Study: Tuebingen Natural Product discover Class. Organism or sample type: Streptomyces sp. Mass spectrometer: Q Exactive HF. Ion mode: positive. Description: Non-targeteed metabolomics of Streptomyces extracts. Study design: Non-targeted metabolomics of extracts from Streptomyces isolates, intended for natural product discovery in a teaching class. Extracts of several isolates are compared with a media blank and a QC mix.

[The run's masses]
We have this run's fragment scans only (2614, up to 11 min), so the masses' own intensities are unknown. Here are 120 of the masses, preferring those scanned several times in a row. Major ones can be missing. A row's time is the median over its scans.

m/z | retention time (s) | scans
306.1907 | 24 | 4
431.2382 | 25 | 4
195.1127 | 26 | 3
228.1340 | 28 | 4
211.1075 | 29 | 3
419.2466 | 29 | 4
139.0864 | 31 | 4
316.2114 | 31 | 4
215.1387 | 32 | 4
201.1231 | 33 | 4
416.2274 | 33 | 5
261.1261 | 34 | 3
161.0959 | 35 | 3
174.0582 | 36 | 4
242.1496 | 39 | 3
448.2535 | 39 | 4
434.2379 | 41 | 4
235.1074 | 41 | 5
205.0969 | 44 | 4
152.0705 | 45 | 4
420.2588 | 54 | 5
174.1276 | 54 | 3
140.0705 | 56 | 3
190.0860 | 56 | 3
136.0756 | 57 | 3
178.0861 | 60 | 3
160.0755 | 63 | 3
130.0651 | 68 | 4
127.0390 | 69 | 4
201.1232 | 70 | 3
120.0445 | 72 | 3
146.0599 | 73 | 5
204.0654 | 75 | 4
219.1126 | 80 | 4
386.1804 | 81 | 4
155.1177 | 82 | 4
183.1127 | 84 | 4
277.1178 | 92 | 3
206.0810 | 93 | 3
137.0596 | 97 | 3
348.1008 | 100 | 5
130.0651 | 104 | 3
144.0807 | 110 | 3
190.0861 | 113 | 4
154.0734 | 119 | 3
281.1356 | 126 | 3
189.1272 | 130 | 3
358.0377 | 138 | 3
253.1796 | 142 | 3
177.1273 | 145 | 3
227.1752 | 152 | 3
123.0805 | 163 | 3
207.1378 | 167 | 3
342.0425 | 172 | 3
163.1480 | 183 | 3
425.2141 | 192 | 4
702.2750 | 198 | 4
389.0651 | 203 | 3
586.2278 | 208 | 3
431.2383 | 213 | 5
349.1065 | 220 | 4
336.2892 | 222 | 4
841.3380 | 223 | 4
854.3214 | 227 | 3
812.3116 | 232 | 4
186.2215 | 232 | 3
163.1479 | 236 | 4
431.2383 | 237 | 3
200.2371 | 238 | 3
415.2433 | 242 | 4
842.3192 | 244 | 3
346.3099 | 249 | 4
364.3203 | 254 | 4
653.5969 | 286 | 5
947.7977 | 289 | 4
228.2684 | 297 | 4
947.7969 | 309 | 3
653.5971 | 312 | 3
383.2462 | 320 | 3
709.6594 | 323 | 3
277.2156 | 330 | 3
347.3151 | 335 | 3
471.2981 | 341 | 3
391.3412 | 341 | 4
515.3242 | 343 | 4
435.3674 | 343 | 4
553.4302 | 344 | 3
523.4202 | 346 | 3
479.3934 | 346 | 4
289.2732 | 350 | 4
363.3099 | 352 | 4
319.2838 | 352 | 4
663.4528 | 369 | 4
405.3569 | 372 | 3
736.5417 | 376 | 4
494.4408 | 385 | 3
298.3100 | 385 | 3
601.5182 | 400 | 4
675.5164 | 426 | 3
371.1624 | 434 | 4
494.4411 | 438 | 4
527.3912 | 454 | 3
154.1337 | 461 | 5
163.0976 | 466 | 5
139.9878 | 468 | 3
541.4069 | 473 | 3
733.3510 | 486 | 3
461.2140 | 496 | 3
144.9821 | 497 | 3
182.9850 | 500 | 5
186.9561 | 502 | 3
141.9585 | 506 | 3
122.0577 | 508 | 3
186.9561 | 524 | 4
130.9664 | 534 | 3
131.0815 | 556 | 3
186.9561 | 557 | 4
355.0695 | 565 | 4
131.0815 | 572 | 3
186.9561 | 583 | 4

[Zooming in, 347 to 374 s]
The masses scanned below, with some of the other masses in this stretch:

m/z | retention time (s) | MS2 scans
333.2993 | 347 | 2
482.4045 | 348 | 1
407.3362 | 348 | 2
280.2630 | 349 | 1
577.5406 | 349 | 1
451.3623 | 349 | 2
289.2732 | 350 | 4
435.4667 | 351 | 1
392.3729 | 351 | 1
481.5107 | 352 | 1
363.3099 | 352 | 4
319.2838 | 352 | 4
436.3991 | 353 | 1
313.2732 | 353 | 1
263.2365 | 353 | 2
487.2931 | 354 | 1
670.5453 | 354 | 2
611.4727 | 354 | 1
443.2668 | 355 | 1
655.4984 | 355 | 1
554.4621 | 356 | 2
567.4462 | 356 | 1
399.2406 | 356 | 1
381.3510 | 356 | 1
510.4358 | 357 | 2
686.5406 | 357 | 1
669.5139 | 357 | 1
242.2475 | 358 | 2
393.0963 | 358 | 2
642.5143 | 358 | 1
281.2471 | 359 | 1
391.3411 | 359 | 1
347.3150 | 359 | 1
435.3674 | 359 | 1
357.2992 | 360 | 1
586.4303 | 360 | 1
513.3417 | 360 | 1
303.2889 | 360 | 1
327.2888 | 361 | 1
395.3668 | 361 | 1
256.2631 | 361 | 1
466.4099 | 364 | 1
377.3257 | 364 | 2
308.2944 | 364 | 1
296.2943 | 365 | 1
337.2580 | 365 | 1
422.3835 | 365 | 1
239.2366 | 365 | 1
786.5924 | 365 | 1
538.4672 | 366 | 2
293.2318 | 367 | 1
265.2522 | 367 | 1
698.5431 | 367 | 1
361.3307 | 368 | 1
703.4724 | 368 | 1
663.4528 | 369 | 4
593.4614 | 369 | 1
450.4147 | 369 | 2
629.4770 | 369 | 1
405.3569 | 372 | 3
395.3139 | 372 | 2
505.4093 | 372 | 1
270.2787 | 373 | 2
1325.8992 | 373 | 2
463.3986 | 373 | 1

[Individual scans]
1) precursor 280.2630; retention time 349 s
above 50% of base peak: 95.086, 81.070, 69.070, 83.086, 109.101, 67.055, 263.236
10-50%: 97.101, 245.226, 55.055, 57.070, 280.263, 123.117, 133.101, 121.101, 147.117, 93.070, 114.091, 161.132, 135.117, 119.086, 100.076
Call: Tentatively the lipid FA 18:2 amide (C18H33NO, [M+H]+). Confidence 0.66.
Annotated peaks:
- 280.263: C18H34NO+ precursor
- 263.236: C18H31O+ (loss of NH3)
- 245.226: C18H29+ (loss of H2O + NH3)
- 147.117: C11H15+
- 135.117: C10H15+
- 133.101: C10H13+
- 123.117: C9H15+
- 121.101: C9H13+
- 119.086: C9H11+
- 114.091: C6H12NO+
- 109.101: C8H13+
- 100.076: C5H10NO+
- 97.101: C7H13+
- 95.086: C7H11+
- 93.070: C7H9+
- 83.086: C6H11+
- 81.070: C6H9+
- 69.070: C5H9+
- 67.055: C5H7+
- 57.070: C4H9+
- 55.055: C4H7+

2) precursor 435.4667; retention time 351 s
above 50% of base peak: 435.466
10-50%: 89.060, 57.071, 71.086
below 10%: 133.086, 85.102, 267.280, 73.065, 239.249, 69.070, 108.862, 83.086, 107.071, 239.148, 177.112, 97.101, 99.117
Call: Ion formula probably C29H59N2+. This ion alone may not settle the call.

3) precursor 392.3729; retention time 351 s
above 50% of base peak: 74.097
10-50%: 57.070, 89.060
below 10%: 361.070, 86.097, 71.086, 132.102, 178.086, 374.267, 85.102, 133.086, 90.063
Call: Ion formula probably C22H50NO4+. Confidence 0.61.
Annotated peaks:
- 71.086: C5H11+
- 57.070: C4H9+

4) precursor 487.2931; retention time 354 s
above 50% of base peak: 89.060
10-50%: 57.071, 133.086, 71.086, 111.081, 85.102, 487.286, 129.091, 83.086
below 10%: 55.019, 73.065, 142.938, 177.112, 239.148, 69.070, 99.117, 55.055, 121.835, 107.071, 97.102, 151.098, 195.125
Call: [M+H]+ of C22H46O9S; a weak lead is C12-alkyl-5-ethoxy-sulfate, CCCCCCCCCCCCOCCOCCOCCOCCOCCOS(=O)(=O)O or something close to it. Confidence 0.66. Class: Organic sulfuric acids and derivatives.
Annotated peaks:
- 239.148: C10H23O6+
- 177.112: C8H17O4+
- 133.086: C6H13O3+
- 129.091: C7H13O2+
- 111.081: C7H11O+
- 89.060: C4H9O2+
- 85.102: C6H13+
- 83.086: C6H11+
- 73.065: C4H9O+
- 71.086: C5H11+
- 69.070: C5H9+
- 57.071: C4H9+
- 55.019: C3H3O+

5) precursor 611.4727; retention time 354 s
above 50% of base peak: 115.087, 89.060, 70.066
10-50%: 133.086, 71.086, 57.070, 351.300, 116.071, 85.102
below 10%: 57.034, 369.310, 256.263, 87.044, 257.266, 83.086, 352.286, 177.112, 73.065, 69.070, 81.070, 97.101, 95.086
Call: Small ions: 133.086 C6H13O3+, 116.071 C5H10NO2+, 115.087 C5H11N2O+, 89.060 C4H9O2+, 87.044 C4H7O2+, 85.102 C6H13+, 83.086 C6H11+, 81.070 C6H9+, 71.086 C5H11+, 70.066 C4H8N+, 69.070 C5H9+. Commonly read as 133.086 (polyethylene glycol unit), 89.060 (polyethylene glycol unit), 70.066 (proline immonium), though other structures fit.

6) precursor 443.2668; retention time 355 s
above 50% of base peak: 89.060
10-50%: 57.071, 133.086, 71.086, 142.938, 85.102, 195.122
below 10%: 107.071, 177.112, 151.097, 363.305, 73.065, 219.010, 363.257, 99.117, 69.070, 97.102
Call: [M+H]+ of C20H42O8S; a weak lead is CCCCCCCCCCCCOCCOCCOCCOCCOS(=O)(=O)O or something close to it. Confidence 0.51. Class: Organic sulfuric acids and derivatives.
Annotated peaks:
- 195.122: C8H19O5+
- 177.112: C8H17O4+
- 151.097: C6H15O4+
- 133.086: C6H13O3+
- 107.071: C4H11O3+
- 89.060: C4H9O2+
- 85.102: C6H13+
- 71.086: C5H11+
- 57.071: C4H9+

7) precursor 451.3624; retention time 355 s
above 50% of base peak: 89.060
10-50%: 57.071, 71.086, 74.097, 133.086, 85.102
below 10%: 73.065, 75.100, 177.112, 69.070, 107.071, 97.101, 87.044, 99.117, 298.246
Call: [M+H]+ of C24H50O7; a weak lead is Hexaethylene glycol monododecyl ether, CCCCCCCCCCCCOCCOCCOCCOCCOCCOCCO or something close to it. Confidence 0.55. Class: Organooxygen compounds.
Annotated peaks:
- 85.102: C6H13+
- 73.065: C4H9O+
- 71.086: C5H11+
- 57.071: C4H9+

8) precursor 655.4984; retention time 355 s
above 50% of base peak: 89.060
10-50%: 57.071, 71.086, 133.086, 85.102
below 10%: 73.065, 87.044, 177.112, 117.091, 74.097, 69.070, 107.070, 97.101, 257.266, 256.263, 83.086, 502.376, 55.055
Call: [M+H]+ of C34H70O11; a weak lead is CCCCCCCCCCCCCCOCCOCCOCCOCCOCCOCCOCCOCCOCCOCCO or something close to it. Confidence 0.68. Class: Organooxygen compounds.
Annotated peaks:
- 177.112: C8H17O4+
- 133.086: C6H13O3+
- 117.091: C6H13O2+
- 89.060: C4H9O2+
- 87.044: C4H7O2+
- 85.102: C6H13+
- 73.065: C4H9O+
- 71.086: C5H11+
- 69.070: C5H9+
- 57.071: C4H9+

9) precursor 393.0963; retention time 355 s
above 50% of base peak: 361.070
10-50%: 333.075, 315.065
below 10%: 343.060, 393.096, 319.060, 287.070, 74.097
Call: Ion C22H17O7+, likely [M+H]+ of C22H16O7; structure open.

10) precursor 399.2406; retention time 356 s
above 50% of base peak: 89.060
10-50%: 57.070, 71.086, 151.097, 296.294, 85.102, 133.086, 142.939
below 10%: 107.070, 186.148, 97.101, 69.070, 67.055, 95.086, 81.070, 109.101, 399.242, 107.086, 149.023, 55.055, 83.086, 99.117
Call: [M+H]+ of C18H38O7S; a weak lead is 2-[2-(2-dodecoxyethoxy)ethoxy]ethyl hydrogen sulfate, CCCCCCCCCCCCOCCOCCOCCOS(=O)(=O)O or something close to it. Confidence 0.62.
Annotated peaks:
- 399.242: C18H39O7S+ precursor
- 151.097: C6H15O4+
- 133.086: C6H13O3+
- 109.101: C8H13+
- 107.070: C4H11O3+
- 97.101: C7H13+
- 95.086: C7H11+
- 89.060: C4H9O2+
- 85.102: C6H13+
- 81.070: C6H9+
- 71.086: C5H11+
- 69.070: C5H9+
- 67.055: C5H7+
- 57.070: C4H9+

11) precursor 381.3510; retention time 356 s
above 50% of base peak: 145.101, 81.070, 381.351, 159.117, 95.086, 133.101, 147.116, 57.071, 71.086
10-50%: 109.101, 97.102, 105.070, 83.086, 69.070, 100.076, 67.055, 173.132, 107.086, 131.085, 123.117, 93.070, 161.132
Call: Ion C28H45+, likely [M+H-2H2O]+ of C28H48O2; structure open. Confidence 0.83. Class: Steroids and steroid derivatives.
Annotated peaks:
- 381.351: C28H45+ precursor
- 173.132: C13H17+
- 161.132: C12H17+
- 159.117: C12H15+
- 147.116: C11H15+
- 145.101: C11H13+
- 133.101: C10H13+
- 131.085: C10H11+
- 123.117: C9H15+
- 109.101: C8H13+
- 107.086: C8H11+
- 105.070: C8H9+
- 97.102: C7H13+
- 95.086: C7H11+
- 93.070: C7H9+
- 83.086: C6H11+
- 81.070: C6H9+
- 71.086: C5H11+
- 69.070: C5H9+
- 67.055: C5H7+
- 57.071: C4H9+
Chance of each structure for C28H48O2 [M+H-2H2O]+:
- 10% CC(C)C(C)CCC(C)C1CCC2C3C(O)C=C4CC(O)CCC4(C)C3CCC12C
- 90% not listed

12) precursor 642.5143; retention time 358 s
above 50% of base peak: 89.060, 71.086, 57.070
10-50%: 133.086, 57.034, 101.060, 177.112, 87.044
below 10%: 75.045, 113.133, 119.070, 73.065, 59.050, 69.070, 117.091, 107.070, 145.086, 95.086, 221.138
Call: [M+NH4]+ of C33H68O10; a weak lead is CCCCCCCCCCCCCCCOCCOCCOCCOCCOCCOCCOCCOCCOCCO or something close to it. Confidence 0.52. Class: Glycerolipids.
Annotated peaks:
- 177.112: C8H17O4+
- 133.086: C6H13O3+
- 119.070: C5H11O3+
- 113.133: C8H17+
- 101.060: C5H9O2+
- 89.060: C4H9O2+
- 87.044: C4H7O2+
- 75.045: C3H7O2+
- 73.065: C4H9O+
- 71.086: C5H11+
- 59.050: C3H7O+
- 57.070: C4H9+
- 57.034: C3H5O+

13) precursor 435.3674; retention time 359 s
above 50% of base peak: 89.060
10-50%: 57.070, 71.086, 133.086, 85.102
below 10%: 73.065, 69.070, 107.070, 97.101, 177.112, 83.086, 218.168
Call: [M+H]+ of C24H50O6; a weak lead is CCCCCCCCCCCCCCOCCOCCOCCOCCOCCO or something close to it. Confidence 0.54. Class: Organooxygen compounds.
Annotated peaks:
- 85.102: C6H13+
- 73.065: C4H9O+
- 71.086: C5H11+
- 57.070: C4H9+

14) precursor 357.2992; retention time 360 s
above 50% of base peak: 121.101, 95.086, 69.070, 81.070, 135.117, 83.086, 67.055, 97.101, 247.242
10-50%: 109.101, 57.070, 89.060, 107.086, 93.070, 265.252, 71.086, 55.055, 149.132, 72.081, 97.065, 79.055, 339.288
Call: Tentatively the lipid MG 18:1 (C21H40O4, [M+H]+). Confidence 0.51.
Annotated peaks:
- 247.242: C18H31+
- 149.132: C11H17+
- 135.117: C10H15+
- 121.101: C9H13+
- 109.101: C8H13+
- 107.086: C8H11+
- 97.101: C7H13+
- 97.065: C6H9O+
- 95.086: C7H11+
- 93.070: C7H9+
- 83.086: C6H11+
- 81.070: C6H9+
- 79.055: C6H7+
- 71.086: C5H11+
- 69.070: C5H9+
- 67.055: C5H7+
- 57.070: C4H9+
- 55.055: C4H7+

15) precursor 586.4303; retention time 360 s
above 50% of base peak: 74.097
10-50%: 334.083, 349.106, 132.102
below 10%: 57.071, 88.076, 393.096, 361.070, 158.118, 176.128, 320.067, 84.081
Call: Small ions: 132.102 C6H14NO2+, 88.076 C4H10NO+, 74.097 C4H12N+. Formula candidates: C32H60NO8+, score 0.52.

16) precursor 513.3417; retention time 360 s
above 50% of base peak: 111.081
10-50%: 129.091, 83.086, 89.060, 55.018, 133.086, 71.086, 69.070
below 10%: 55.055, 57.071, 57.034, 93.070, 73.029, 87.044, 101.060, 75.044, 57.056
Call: Formula candidates: C28H49O8+, score 0.80. If right, neutral C28H48O8, [M+H]+. If C28H49O8+: fragments: 129.091 C7H13O2+, 111.081 C7H11O+, 93.070 C7H9+, 83.086 C6H11+, 71.086 C5H11+, 69.070 C5H9+, 57.071 C4H9+, 57.034 C3H5O+, 55.055 C4H7+, 55.018 C3H3O+.

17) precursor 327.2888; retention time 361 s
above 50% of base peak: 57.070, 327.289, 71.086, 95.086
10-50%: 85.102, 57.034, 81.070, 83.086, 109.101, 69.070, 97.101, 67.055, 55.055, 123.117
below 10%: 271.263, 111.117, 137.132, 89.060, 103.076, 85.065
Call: Tentatively the lipid MG 17:0 (C20H40O4, [M+H-H2O]+). Confidence 0.67.
Annotated peaks:
- 327.289: C20H39O3+ precursor
- 271.263: C17H35O2+ (loss of C3H4O)
- 137.132: C10H17+
- 123.117: C9H15+
- 111.117: C8H15+
- 109.101: C8H13+
- 97.101: C7H13+
- 95.086: C7H11+
- 85.102: C6H13+
- 83.086: C6H11+
- 81.070: C6H9+
- 71.086: C5H11+
- 69.070: C5H9+
- 67.055: C5H7+
- 57.070: C4H9+
- 57.034: C3H5O+
- 55.055: C4H7+

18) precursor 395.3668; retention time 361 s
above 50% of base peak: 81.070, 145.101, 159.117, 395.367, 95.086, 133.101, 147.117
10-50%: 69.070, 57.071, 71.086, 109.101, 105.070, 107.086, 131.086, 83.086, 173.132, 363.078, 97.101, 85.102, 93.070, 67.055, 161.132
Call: Ion C29H47+, likely [M+H-2H2O]+ of C29H50O2; structure open. Confidence 0.86. Class: Steroids and steroid derivatives.
Annotated peaks:
- 395.367: C29H47+ precursor
- 173.132: C13H17+
- 161.132: C12H17+
- 159.117: C12H15+
- 147.117: C11H15+
- 145.101: C11H13+
- 133.101: C10H13+
- 131.086: C10H11+
- 109.101: C8H13+
- 107.086: C8H11+
- 105.070: C8H9+
- 97.101: C7H13+
- 95.086: C7H11+
- 93.070: C7H9+
- 85.102: C6H13+
- 83.086: C6H11+
- 81.070: C6H9+
- 71.086: C5H11+
- 69.070: C5H9+
- 67.055: C5H7+
- 57.071: C4H9+

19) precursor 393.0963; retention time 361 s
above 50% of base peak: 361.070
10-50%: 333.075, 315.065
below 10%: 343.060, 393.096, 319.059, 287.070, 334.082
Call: Ion C22H17O7+, likely [M+H]+ of C22H16O7; structure open.

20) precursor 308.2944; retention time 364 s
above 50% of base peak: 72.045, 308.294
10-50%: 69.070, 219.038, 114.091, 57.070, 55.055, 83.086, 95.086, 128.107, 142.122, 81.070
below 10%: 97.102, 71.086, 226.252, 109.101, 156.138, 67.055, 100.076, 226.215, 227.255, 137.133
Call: Tentatively the lipid FA 18:2 amide of dimethylamine (C20H37NO, [M+H]+). Confidence 0.58.
Annotated peaks:
- 308.294: C20H38NO+ precursor
- 156.138: C9H18NO+
- 142.122: C8H16NO+
- 128.107: C7H14NO+
- 114.091: C6H12NO+
- 109.101: C8H13+
- 100.076: C5H10NO+
- 97.102: C7H13+
- 95.086: C7H11+
- 83.086: C6H11+
- 81.070: C6H9+
- 72.045: C3H6NO+
- 71.086: C5H11+
- 69.070: C5H9+
- 67.055: C5H7+
- 57.070: C4H9+
- 55.055: C4H7+

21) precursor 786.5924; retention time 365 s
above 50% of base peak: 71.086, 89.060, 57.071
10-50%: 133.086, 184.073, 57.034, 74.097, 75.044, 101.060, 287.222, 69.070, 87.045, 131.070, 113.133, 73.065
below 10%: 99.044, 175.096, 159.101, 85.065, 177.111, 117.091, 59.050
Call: Small ions: 133.086 C6H13O3+, 131.070 C6H11O3+, 117.091 C6H13O2+, 113.133 C8H17+, 101.060 C5H9O2+, 99.044 C5H7O2+, 89.060 C4H9O2+, 87.045 C4H7O2+, 85.065 C5H9O+, 75.044 C3H7O2+, 74.097 C4H12N+, 73.065 C4H9O+, 71.086 C5H11+, 69.070 C5H9+, 59.050 C3H7O+. Commonly read as 133.086 (polyethylene glycol unit), 89.060 (polyethylene glycol unit), though other structures fit.

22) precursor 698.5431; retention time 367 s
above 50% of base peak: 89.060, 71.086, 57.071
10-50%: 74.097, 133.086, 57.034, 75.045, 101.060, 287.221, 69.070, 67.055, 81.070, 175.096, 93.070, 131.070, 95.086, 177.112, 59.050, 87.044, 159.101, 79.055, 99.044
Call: Small ions: 133.086 C6H13O3+, 131.070 C6H11O3+, 101.060 C5H9O2+, 99.044 C5H7O2+, 95.086 C7H11+, 93.070 C7H9+, 89.060 C4H9O2+, 87.044 C4H7O2+, 81.070 C6H9+, 79.055 C6H7+, 75.045 C3H7O2+, 74.097 C4H12N+, 71.086 C5H11+, 69.070 C5H9+, 67.055 C5H7+. Commonly read as 133.086 (polyethylene glycol unit), 89.060 (polyethylene glycol unit), though other structures fit.

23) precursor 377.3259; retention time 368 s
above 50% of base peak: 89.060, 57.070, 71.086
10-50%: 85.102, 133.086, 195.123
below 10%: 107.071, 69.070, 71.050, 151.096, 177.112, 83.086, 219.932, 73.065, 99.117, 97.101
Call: [M+H]+ of C21H44O5; a weak lead is 2-[2-[2-(2-tridecoxyethoxy)ethoxy]ethoxy]ethanol, CCCCCCCCCCCCCOCCOCCOCCOCCO or something close to it. Confidence 0.58. Class: Organooxygen compounds.
Annotated peaks:
- 195.123: C8H19O5+
- 151.096: C6H15O4+
- 107.071: C4H11O3+
- 85.102: C6H13+
- 71.086: C5H11+
- 71.050: C4H7O+
- 69.070: C5H9+
- 57.070: C4H9+

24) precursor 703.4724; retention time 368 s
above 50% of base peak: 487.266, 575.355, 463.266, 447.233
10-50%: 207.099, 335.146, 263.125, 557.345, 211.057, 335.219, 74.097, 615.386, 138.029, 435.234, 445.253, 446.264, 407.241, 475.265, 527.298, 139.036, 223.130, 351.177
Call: Small ions: 74.097 C4H12N+.

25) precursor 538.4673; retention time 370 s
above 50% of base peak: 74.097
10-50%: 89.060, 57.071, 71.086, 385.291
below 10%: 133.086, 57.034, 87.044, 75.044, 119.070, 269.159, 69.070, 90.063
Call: Ion formula probably C29H64NO7+. Confidence 0.80.
Annotated peaks:
- 71.086: C5H11+
- 57.071: C4H9+
- 57.034: C3H5O+

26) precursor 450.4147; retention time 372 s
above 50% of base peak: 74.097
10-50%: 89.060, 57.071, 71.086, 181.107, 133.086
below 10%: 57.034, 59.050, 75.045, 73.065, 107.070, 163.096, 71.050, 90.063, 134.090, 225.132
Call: Ion formula probably C25H56NO5+. Confidence 0.82.
Annotated peaks:
- 181.107: C7H17O5+
- 75.045: C3H7O2+
- 71.086: C5H11+
- 59.050: C3H7O+
- 57.071: C4H9+
- 57.034: C3H5O+

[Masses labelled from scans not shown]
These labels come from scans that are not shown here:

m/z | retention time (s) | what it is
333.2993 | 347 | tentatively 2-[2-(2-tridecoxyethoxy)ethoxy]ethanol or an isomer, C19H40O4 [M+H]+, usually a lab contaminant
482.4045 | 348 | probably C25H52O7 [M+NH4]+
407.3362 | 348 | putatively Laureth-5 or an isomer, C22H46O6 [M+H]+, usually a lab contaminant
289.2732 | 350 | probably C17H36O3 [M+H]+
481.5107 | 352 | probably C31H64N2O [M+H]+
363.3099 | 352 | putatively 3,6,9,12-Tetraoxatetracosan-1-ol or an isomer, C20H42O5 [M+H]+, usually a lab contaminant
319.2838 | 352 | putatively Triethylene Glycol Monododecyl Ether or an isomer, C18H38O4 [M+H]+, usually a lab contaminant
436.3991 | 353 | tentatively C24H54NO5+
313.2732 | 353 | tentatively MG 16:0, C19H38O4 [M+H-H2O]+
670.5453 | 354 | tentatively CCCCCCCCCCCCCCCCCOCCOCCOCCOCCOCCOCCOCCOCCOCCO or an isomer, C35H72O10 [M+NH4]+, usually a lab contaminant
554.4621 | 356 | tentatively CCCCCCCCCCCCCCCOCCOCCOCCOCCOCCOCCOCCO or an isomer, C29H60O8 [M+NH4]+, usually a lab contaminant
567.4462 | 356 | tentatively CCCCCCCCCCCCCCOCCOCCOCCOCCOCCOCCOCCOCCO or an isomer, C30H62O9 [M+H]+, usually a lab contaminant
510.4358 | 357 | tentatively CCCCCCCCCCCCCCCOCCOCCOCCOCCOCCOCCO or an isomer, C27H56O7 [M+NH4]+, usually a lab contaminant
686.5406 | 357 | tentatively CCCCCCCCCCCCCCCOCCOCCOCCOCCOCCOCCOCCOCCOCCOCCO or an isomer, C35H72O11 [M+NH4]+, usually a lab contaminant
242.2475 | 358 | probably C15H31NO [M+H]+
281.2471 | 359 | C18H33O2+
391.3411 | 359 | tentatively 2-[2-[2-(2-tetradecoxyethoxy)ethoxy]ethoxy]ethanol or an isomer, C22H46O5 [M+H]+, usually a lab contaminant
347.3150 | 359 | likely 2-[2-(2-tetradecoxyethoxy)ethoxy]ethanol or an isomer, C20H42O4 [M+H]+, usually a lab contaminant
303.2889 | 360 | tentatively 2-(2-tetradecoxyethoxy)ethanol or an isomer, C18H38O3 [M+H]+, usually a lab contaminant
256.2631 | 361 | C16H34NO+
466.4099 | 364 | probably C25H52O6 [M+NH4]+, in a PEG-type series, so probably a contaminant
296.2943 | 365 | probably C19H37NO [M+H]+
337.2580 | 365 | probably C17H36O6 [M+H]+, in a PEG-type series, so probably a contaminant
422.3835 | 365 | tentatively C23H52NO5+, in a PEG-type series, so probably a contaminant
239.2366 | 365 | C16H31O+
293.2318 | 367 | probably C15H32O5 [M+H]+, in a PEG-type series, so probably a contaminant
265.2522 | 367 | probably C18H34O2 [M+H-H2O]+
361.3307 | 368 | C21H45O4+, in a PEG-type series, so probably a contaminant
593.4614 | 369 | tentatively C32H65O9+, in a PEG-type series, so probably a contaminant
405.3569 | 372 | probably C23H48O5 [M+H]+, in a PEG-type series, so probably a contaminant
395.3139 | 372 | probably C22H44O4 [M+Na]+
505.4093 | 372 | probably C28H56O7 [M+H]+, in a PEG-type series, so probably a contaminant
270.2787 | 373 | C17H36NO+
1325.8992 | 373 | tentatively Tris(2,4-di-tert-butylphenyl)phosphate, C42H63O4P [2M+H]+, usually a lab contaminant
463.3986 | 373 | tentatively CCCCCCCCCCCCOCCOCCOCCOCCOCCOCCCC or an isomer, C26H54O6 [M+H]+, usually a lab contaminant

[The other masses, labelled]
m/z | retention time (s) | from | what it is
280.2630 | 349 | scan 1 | tentatively FA 18:2 amide, C18H33NO [M+H]+
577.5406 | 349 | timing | probably [2M+H]+ of the molecule that gives 289.2732 (C17H36O3)
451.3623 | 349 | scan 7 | tentatively Hexaethylene glycol monododecyl ether or an isomer, C24H50O7 [M+H]+, usually a lab contaminant
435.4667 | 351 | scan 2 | tentatively C29H59N2+
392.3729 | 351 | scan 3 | tentatively C22H50NO4+
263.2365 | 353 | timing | probably [M+H-NH3]+ of the molecule that gives 280.2630 (tentatively FA 18:2 amide)
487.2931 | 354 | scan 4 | tentatively C12-alkyl-5-ethoxy-sulfate or an isomer, C22H46O9S [M+H]+, usually a lab contaminant
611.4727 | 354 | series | likely a PEG-type polymer or detergent, one of a series 44.026 Da apart in neutral mass
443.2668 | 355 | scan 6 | tentatively CCCCCCCCCCCCOCCOCCOCCOCCOS(=O)(=O)O or an isomer, C20H42O8S [M+H]+, usually a lab contaminant
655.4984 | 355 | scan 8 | tentatively CCCCCCCCCCCCCCOCCOCCOCCOCCOCCOCCOCCOCCOCCOCCO or an isomer, C34H70O11 [M+H]+, usually a lab contaminant
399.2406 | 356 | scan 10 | tentatively 2-[2-(2-dodecoxyethoxy)ethoxy]ethyl hydrogen sulfate or an isomer, C18H38O7S [M+H]+, usually a lab contaminant
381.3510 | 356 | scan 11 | probably C28H48O2 [M+H-2H2O]+
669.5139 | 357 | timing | probably [M+H]+ of the molecule that gives 686.5406 (C35H72O11), usually a lab contaminant
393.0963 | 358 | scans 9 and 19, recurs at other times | probably C22H16O7 [M+H]+ (perhaps background, or a peak's tail)
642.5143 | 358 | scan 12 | tentatively CCCCCCCCCCCCCCCOCCOCCOCCOCCOCCOCCOCCOCCOCCO or an isomer, C33H68O10 [M+NH4]+, usually a lab contaminant
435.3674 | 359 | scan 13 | tentatively CCCCCCCCCCCCCCOCCOCCOCCOCCOCCO or an isomer, C24H50O6 [M+H]+, usually a lab contaminant
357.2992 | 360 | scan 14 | tentatively MG 18:1, C21H40O4 [M+H]+
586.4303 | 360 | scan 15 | unlabelled
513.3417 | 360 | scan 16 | unlabelled
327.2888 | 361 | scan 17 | tentatively MG 17:0, C20H40O4 [M+H-H2O]+
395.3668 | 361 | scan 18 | probably C29H50O2 [M+H-2H2O]+
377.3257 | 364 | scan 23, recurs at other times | tentatively 2-[2-[2-(2-tridecoxyethoxy)ethoxy]ethoxy]ethanol or an isomer, C21H44O5 [M+H]+, usually a lab contaminant (perhaps background, or a peak's tail)
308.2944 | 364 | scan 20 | tentatively FA 18:2 amide of dimethylamine, C20H37NO [M+H]+
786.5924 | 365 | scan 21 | unlabelled
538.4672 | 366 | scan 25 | tentatively C29H64NO7+, in a PEG-type series, so probably a contaminant
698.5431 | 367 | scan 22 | unlabelled
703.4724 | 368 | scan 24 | unlabelled
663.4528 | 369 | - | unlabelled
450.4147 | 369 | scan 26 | tentatively C25H56NO5+, in a PEG-type series, so probably a contaminant
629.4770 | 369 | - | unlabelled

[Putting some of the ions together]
- At 349 s, 2 masses probably come from one molecule, tentatively FA 18:2 amide (C18H33NO): 280.2630 [M+H]+ and 263.2365 [M+H-NH3]+.
- At 350 s, 2 masses probably come from one molecule, C17H36O3: 289.2732 [M+H]+ and 577.5406 [2M+H]+.
- At 357 s, 2 masses probably come from one molecule, tentatively CCCCCCCCCCCCCCCOCCOCCOCCOCCOCCOCCOCCOCCOCCOCCO or an isomer (C35H72O11), usually a lab contaminant: 686.5406 [M+NH4]+ and 669.5139 [M+H]+.